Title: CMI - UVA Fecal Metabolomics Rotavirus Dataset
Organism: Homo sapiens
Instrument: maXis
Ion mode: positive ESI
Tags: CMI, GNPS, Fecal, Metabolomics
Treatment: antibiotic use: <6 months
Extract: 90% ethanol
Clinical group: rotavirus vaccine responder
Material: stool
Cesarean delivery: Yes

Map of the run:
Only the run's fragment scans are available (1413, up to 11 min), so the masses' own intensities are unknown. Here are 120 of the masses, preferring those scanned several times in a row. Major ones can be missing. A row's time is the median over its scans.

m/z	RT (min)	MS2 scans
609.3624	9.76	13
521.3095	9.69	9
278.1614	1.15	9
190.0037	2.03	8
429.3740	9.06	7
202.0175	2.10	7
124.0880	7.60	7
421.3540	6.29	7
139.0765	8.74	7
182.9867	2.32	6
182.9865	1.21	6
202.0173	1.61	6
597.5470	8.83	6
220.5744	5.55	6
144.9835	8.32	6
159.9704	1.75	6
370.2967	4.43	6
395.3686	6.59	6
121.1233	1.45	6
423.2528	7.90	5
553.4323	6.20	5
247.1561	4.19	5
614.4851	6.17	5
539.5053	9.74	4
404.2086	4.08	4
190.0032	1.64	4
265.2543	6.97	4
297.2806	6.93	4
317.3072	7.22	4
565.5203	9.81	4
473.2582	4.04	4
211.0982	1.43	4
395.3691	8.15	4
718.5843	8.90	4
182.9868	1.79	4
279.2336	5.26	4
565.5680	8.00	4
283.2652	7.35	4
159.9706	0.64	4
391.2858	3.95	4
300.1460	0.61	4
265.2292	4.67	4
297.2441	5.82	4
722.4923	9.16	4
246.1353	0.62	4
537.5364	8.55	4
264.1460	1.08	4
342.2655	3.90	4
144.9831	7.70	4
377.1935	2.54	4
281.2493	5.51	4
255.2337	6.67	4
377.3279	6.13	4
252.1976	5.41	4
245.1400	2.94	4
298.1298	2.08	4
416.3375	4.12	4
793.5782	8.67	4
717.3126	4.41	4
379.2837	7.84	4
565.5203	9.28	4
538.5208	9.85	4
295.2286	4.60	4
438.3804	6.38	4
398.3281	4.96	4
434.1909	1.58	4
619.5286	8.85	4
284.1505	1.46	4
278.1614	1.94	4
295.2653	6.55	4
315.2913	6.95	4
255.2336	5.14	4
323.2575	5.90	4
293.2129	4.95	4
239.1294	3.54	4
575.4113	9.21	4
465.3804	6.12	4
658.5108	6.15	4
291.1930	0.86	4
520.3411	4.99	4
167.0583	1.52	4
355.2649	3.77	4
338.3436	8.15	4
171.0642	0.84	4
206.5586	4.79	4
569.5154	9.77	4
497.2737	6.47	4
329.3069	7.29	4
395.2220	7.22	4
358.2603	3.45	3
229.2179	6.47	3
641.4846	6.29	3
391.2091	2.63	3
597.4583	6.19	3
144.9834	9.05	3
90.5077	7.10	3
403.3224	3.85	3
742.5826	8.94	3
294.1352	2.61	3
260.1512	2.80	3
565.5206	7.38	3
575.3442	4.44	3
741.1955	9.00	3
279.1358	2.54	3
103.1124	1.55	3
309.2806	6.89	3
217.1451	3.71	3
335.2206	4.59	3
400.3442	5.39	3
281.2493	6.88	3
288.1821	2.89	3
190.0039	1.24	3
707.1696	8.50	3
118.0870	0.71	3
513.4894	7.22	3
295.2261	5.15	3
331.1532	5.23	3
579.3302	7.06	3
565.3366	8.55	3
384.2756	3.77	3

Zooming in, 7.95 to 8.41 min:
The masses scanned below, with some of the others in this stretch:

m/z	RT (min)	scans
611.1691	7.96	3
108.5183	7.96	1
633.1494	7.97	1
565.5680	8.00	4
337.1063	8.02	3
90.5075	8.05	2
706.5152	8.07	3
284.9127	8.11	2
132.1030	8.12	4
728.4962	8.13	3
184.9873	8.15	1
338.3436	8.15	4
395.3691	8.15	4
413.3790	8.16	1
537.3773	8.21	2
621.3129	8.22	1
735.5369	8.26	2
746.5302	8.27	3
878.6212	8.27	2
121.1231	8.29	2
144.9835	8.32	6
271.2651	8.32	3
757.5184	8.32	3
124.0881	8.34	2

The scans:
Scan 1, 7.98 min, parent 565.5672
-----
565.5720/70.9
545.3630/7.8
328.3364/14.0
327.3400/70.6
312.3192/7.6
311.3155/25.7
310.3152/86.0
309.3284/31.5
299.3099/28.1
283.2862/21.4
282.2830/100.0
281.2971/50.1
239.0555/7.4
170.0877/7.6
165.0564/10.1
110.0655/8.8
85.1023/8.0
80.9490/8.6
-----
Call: Assigned ions: 327.3400 C20H43N2O+, 310.3152 C20H40NO+, 309.3284 C20H41N2+, 299.3099 C18H39N2O+, 282.2830 C18H36NO+, 281.2971 C18H37N2+. Tentatively N-[2-(hexadecanoylamino)ethyl]octadecanamide, CCCCCCCCCCCCCCCCCC(=O)NCCNC(=O)CCCCCCCCCCCCCCC or a related isomer (C36H72N2O2, [M+H]+).

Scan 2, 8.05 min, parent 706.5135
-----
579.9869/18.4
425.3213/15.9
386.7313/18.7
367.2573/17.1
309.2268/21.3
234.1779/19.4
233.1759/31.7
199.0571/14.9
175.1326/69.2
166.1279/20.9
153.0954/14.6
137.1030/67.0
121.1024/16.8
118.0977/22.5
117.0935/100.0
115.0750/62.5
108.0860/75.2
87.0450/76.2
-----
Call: Low-mass fragments fit 121.1024 C9H13+, 87.0450 C4H7O2+.

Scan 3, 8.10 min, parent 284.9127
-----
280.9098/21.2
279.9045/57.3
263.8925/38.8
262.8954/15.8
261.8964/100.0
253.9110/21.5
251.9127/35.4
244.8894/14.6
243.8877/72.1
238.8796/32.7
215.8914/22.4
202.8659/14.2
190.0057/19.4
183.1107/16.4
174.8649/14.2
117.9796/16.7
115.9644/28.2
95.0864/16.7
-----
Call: Reads as inorganic or metal-containing ion. This scan alone may not settle the call.

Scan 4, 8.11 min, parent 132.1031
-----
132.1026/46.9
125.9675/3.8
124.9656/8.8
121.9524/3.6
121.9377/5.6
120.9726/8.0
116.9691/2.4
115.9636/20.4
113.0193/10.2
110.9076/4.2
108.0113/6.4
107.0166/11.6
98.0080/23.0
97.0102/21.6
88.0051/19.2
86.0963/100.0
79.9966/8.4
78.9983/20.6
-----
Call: The ion is C6H14NO2+. This scan alone may not settle the call.

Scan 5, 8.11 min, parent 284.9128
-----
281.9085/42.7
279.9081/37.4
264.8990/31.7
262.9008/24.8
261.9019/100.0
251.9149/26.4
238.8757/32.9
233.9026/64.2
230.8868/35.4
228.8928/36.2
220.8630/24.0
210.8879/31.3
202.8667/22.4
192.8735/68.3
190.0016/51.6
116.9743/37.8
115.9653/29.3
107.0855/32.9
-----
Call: Reads as inorganic or metal-containing ion. This scan alone may not settle the call.

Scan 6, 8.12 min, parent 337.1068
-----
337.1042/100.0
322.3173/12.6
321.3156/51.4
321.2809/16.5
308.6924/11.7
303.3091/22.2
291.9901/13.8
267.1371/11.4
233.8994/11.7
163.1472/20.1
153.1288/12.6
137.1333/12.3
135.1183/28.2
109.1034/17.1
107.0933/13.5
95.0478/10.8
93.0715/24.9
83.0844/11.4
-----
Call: Assigned product ions: 135.1183 C10H15+, 95.0478 C4H8NaO+, 93.0715 C7H9+. Tentative composition C18H18NaO5+.

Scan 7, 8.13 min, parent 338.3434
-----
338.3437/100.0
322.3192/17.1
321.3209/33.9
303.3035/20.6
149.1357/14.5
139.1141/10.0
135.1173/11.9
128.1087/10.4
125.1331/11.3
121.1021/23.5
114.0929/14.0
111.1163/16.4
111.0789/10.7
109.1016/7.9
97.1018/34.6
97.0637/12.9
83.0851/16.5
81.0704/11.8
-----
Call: Fragments: 121.1021 C9H13+, 97.1018 C7H13+. Tentatively the lipid FA 22:1 amide (C22H43NO, [M+H]+).

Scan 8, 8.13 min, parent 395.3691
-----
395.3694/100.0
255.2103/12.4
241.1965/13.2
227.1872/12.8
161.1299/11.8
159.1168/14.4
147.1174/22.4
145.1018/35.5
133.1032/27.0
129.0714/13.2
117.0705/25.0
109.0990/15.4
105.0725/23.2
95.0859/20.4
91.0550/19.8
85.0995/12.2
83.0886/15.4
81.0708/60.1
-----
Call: Assigned ions: 147.1174 C11H15+, 145.1018 C11H13+, 133.1032 C10H13+, 117.0705 C9H9+, 95.0859 C7H11+, 81.0708 C6H9+. Tentative composition C29H47+.
Ranked candidates: Ikshusterol, CCC(CCC(C)C1CCC2C3C(O)C=C4CC(O)CCC4(C)C3CCC12C)C(C)C as [M+H-2H2O]+ 19%; CC=C(CCC(C)C1CCC2C3CC=C4C=CCCC4(C)C3CCC12C)C(C)C as [M+H]+ 9%; CCC(CCC(C)C1CCC2C3C=CC4=CC=CCC4(C)C3CCC12C)C(C)C as [M+H]+ 8%; other 64%

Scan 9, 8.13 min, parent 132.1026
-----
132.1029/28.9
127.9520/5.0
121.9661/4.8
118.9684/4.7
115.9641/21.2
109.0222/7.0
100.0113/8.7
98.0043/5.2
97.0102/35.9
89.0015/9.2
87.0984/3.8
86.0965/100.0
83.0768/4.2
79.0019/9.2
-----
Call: Tentatively Leucine, CC(C)CC(N)C(=O)O or a related isomer (C6H13NO2, [M+H]+). Class: Carboxylic acids and derivatives.

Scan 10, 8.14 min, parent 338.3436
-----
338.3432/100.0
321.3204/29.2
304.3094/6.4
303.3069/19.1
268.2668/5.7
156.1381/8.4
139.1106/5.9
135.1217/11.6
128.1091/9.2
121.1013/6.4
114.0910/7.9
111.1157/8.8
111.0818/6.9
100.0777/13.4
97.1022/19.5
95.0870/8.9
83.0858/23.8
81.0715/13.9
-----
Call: Peaks explained: 303.3069 C22H39+, 97.1022 C7H13+, 83.0858 C6H11+, 81.0715 C6H9+. The ion is C22H44NO+. Class: Fatty Acyls.

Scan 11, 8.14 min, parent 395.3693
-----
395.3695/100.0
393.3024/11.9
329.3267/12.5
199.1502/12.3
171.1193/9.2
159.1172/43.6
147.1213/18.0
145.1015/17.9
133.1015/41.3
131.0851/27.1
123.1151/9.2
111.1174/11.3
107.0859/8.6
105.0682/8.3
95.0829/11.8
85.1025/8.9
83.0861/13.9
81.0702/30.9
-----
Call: Fragment formulas: 159.1172 C12H15+, 133.1015 C10H13+. Tentative composition C29H47+. Class: Steroids and steroid derivatives.
Ranked candidates: Ikshusterol, CCC(CCC(C)C1CCC2C3C(O)C=C4CC(O)CCC4(C)C3CCC12C)C(C)C as [M+H-2H2O]+ 19%; Stigmast-4-ene-3,6-diol, CCC(CCC(C)C1CCC2C3CC(O)C4=CC(O)CCC4(C)C3CCC12C)C(C)C as [M+H-2H2O]+ 4%; CCC(CCC(C)C1CCC2C3C=CC4=CC=CCC4(C)C3CCC12C)C(C)C as [M+H]+ 4%; other 73%

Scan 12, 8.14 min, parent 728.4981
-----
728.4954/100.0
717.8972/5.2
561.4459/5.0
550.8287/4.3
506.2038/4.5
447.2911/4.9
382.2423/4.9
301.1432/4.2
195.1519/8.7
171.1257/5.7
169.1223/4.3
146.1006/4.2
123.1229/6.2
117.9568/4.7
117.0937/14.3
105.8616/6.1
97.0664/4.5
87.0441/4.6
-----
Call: Low-mass fragments fit 97.0664 C6H9O+, 87.0441 C4H7O2+.

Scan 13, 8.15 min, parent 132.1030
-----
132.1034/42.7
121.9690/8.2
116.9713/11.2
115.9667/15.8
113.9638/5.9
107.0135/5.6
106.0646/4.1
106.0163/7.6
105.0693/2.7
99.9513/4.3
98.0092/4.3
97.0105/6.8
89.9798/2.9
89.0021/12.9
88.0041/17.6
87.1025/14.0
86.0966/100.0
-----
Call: Ion C6H14NO2+, likely [M+H]+ of C6H13NO2; structure open. This scan alone may not settle the call.
Ranked candidates for C6H13NO2 [M+H]+: Leucine, CC(C)CC(N)C(=O)O 20%; Isoleucine, CCC(C)C(N)C(=O)O 4%; other 76%

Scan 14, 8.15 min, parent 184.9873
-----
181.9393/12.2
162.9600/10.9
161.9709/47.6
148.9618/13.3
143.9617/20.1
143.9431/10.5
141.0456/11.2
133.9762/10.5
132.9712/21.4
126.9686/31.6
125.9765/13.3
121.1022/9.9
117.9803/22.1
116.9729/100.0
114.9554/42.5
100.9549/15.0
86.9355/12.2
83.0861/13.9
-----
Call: Reads as inorganic or metal-containing ion. This scan alone may not settle the call.

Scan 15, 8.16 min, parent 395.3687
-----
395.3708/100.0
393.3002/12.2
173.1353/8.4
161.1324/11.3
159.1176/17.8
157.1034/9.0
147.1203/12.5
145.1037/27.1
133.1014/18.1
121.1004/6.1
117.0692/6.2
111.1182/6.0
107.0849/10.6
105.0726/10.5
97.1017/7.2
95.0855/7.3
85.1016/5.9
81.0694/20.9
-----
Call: Fragments: 161.1324 C12H17+, 159.1176 C12H15+, 157.1034 C12H13+, 133.1014 C10H13+, 95.0855 C7H11+, 81.0694 C6H9+. Tentative composition C29H47+. Class: Steroids and steroid derivatives.
Ranked candidates: Ikshusterol, CCC(CCC(C)C1CCC2C3C(O)C=C4CC(O)CCC4(C)C3CCC12C)C(C)C as [M+H-2H2O]+ 19%; Stigmast-4-ene-3,6-diol, CCC(CCC(C)C1CCC2C3CC(O)C4=CC(O)CCC4(C)C3CCC12C)C(C)C as [M+H-2H2O]+ 4%; CCC(CCC(C)C1CCC2C3C=CC4=CC=CCC4(C)C3CCC12C)C(C)C as [M+H]+ 4%; other 73%

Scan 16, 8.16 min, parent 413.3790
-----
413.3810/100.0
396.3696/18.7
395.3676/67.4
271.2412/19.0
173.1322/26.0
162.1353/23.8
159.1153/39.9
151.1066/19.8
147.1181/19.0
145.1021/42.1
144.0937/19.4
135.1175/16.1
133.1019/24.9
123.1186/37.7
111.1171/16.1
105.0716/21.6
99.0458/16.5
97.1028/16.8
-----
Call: Assigned ions: 395.3676 C29H47+, 145.1021 C11H13+, 133.1019 C10H13+, 123.1186 C9H15+. Tentative composition C29H49O+.

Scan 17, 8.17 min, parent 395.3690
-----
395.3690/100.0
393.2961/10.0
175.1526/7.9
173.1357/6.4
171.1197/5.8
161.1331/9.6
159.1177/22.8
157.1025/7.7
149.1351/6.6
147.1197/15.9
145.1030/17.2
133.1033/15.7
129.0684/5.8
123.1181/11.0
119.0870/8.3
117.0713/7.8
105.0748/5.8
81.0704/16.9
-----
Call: Fragment formulas: 159.1177 C12H15+, 145.1030 C11H13+. Tentative composition C29H47+. Class: Steroids and steroid derivatives.
Ranked candidates: Ikshusterol, CCC(CCC(C)C1CCC2C3C(O)C=C4CC(O)CCC4(C)C3CCC12C)C(C)C as [M+H-2H2O]+ 19%; Stigmast-4-ene-3,6-diol, CCC(CCC(C)C1CCC2C3CC(O)C4=CC(O)CCC4(C)C3CCC12C)C(C)C as [M+H-2H2O]+ 4%; CCC(CCC(C)C1CCC2C3C=CC4=CC=CCC4(C)C3CCC12C)C(C)C as [M+H]+ 4%; other 73%

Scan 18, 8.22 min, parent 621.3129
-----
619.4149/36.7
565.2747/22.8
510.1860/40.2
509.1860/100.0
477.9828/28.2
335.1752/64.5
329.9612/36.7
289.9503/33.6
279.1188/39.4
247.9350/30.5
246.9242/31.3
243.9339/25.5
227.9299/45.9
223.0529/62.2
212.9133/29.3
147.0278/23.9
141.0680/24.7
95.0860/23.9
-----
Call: The ion is C33H51O7P2+. This scan alone may not settle the call.

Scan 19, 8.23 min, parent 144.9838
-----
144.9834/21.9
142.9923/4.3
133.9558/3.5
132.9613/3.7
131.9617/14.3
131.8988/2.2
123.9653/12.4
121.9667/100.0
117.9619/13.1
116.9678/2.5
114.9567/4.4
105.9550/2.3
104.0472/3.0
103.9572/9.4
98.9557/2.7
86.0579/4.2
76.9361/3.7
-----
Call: Reads as inorganic or metal-containing ion.

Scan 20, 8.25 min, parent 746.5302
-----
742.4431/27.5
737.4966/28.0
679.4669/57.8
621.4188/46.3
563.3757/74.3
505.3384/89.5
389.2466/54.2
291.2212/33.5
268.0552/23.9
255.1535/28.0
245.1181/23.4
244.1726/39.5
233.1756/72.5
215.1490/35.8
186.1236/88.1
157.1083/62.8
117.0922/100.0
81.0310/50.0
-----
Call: Unassigned.

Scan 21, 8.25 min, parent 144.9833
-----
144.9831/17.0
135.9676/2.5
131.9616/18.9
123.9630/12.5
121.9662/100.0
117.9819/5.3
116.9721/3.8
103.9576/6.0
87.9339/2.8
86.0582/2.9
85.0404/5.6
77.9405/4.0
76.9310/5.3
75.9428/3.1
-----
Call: Reads as inorganic or metal-containing ion.

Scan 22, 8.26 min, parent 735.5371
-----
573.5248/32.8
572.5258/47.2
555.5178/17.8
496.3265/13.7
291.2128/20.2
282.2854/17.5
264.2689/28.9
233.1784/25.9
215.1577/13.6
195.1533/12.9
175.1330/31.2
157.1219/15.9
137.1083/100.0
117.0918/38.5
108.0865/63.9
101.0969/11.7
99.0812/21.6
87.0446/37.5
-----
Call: Low-mass fragments fit 137.1083 C8H13N2+, 87.0446 C4H7O2+.

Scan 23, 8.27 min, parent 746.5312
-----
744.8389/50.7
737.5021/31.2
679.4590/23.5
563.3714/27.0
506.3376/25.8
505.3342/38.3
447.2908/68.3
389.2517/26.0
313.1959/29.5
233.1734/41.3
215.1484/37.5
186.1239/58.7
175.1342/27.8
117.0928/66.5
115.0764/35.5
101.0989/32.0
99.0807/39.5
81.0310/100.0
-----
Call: Low-mass fragments fit 117.0928 C6H13O2+.

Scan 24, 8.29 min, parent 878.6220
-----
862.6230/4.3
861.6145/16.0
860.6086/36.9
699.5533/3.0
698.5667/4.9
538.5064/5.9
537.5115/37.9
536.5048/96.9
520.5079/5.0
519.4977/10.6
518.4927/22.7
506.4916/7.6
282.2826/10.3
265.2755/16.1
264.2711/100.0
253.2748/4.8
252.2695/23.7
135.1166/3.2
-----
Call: Fragment formulas: 860.6086 C46H86NO13+, 536.5048 C34H66NO3+, 518.4927 C34H64NO2+, 282.2826 C18H36NO+, 264.2711 C18H34N+, 252.2695 C17H34N+. Tentatively the lipid Hex2Cer 34:1;O3 (C46H87NO14, [M+H]+).

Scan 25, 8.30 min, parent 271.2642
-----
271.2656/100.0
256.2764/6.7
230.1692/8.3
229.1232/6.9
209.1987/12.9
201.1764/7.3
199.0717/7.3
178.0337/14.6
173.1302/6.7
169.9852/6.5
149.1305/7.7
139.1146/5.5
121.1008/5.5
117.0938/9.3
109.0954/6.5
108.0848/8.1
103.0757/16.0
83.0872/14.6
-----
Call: Tentative composition C17H35O2+.

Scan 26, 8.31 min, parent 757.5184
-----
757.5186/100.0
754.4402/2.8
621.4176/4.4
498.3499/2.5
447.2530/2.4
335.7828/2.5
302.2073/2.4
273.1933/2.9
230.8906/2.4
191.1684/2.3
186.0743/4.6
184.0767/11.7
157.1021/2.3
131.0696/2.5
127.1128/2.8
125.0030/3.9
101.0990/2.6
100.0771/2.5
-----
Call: Low-mass fragments fit 157.1021 C12H13+.

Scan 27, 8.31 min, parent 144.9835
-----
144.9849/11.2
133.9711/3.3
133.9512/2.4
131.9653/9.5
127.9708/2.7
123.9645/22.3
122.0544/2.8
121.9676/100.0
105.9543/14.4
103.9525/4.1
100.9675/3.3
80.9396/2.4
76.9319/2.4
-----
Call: Reads as inorganic or metal-containing ion.

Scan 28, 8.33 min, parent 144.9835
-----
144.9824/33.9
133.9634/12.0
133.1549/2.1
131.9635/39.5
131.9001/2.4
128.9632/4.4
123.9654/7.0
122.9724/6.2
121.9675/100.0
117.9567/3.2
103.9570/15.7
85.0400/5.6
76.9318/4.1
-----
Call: Reads as inorganic or metal-containing ion.

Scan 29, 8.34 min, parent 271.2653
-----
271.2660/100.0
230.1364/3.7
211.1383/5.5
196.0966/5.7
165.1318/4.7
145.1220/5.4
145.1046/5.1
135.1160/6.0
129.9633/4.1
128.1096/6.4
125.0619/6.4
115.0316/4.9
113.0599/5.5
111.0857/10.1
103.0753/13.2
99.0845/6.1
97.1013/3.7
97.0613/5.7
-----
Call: Fragments: 145.1220 C8H17O2+, 103.0753 C5H11O2+, 97.1013 C7H13+. Tentative composition C17H35O2+.

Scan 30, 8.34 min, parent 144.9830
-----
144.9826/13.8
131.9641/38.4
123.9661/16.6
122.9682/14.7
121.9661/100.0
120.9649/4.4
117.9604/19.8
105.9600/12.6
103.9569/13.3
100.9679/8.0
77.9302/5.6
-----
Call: Reads as inorganic or metal-containing ion.

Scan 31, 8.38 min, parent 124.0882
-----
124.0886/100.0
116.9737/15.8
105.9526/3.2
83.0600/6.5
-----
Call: Tentative composition C6H10N3+. This scan alone may not settle the call.

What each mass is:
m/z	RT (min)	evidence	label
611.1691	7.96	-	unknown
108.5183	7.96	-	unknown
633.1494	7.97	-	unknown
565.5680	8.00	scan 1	tentatively N-[2-(hexadecanoylamino)ethyl]octadecanamide or an isomer, C36H72N2O2 [M+H]+, usually a lab contaminant
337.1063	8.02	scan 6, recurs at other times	tentatively C18H18NaO5+ (perhaps background, or a peak's tail)
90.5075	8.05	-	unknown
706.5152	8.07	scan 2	unknown
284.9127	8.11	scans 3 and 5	probably an inorganic or metal-containing ion
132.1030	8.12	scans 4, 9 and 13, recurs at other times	tentatively Leucine or an isomer, C6H13NO2 [M+H]+ (perhaps background, or a peak's tail)
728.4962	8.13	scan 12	unknown
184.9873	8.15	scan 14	probably an inorganic or metal-containing ion
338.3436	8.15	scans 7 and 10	tentatively FA 22:1 amide, C22H43NO [M+H]+, usually a lab contaminant
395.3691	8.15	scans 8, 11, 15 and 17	tentatively C29H47+
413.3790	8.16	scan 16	tentatively C29H49O+
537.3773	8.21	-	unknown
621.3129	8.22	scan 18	probably C33H51O7P2+
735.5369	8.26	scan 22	unknown
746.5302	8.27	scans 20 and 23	unknown
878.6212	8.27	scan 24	tentatively Hex2Cer 34:1;O3, C46H87NO14 [M+H]+
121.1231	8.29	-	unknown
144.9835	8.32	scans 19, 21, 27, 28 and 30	probably an inorganic or metal-containing ion
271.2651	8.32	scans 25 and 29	tentatively C17H35O2+
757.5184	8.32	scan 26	unknown
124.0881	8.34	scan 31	tentatively C6H10N3+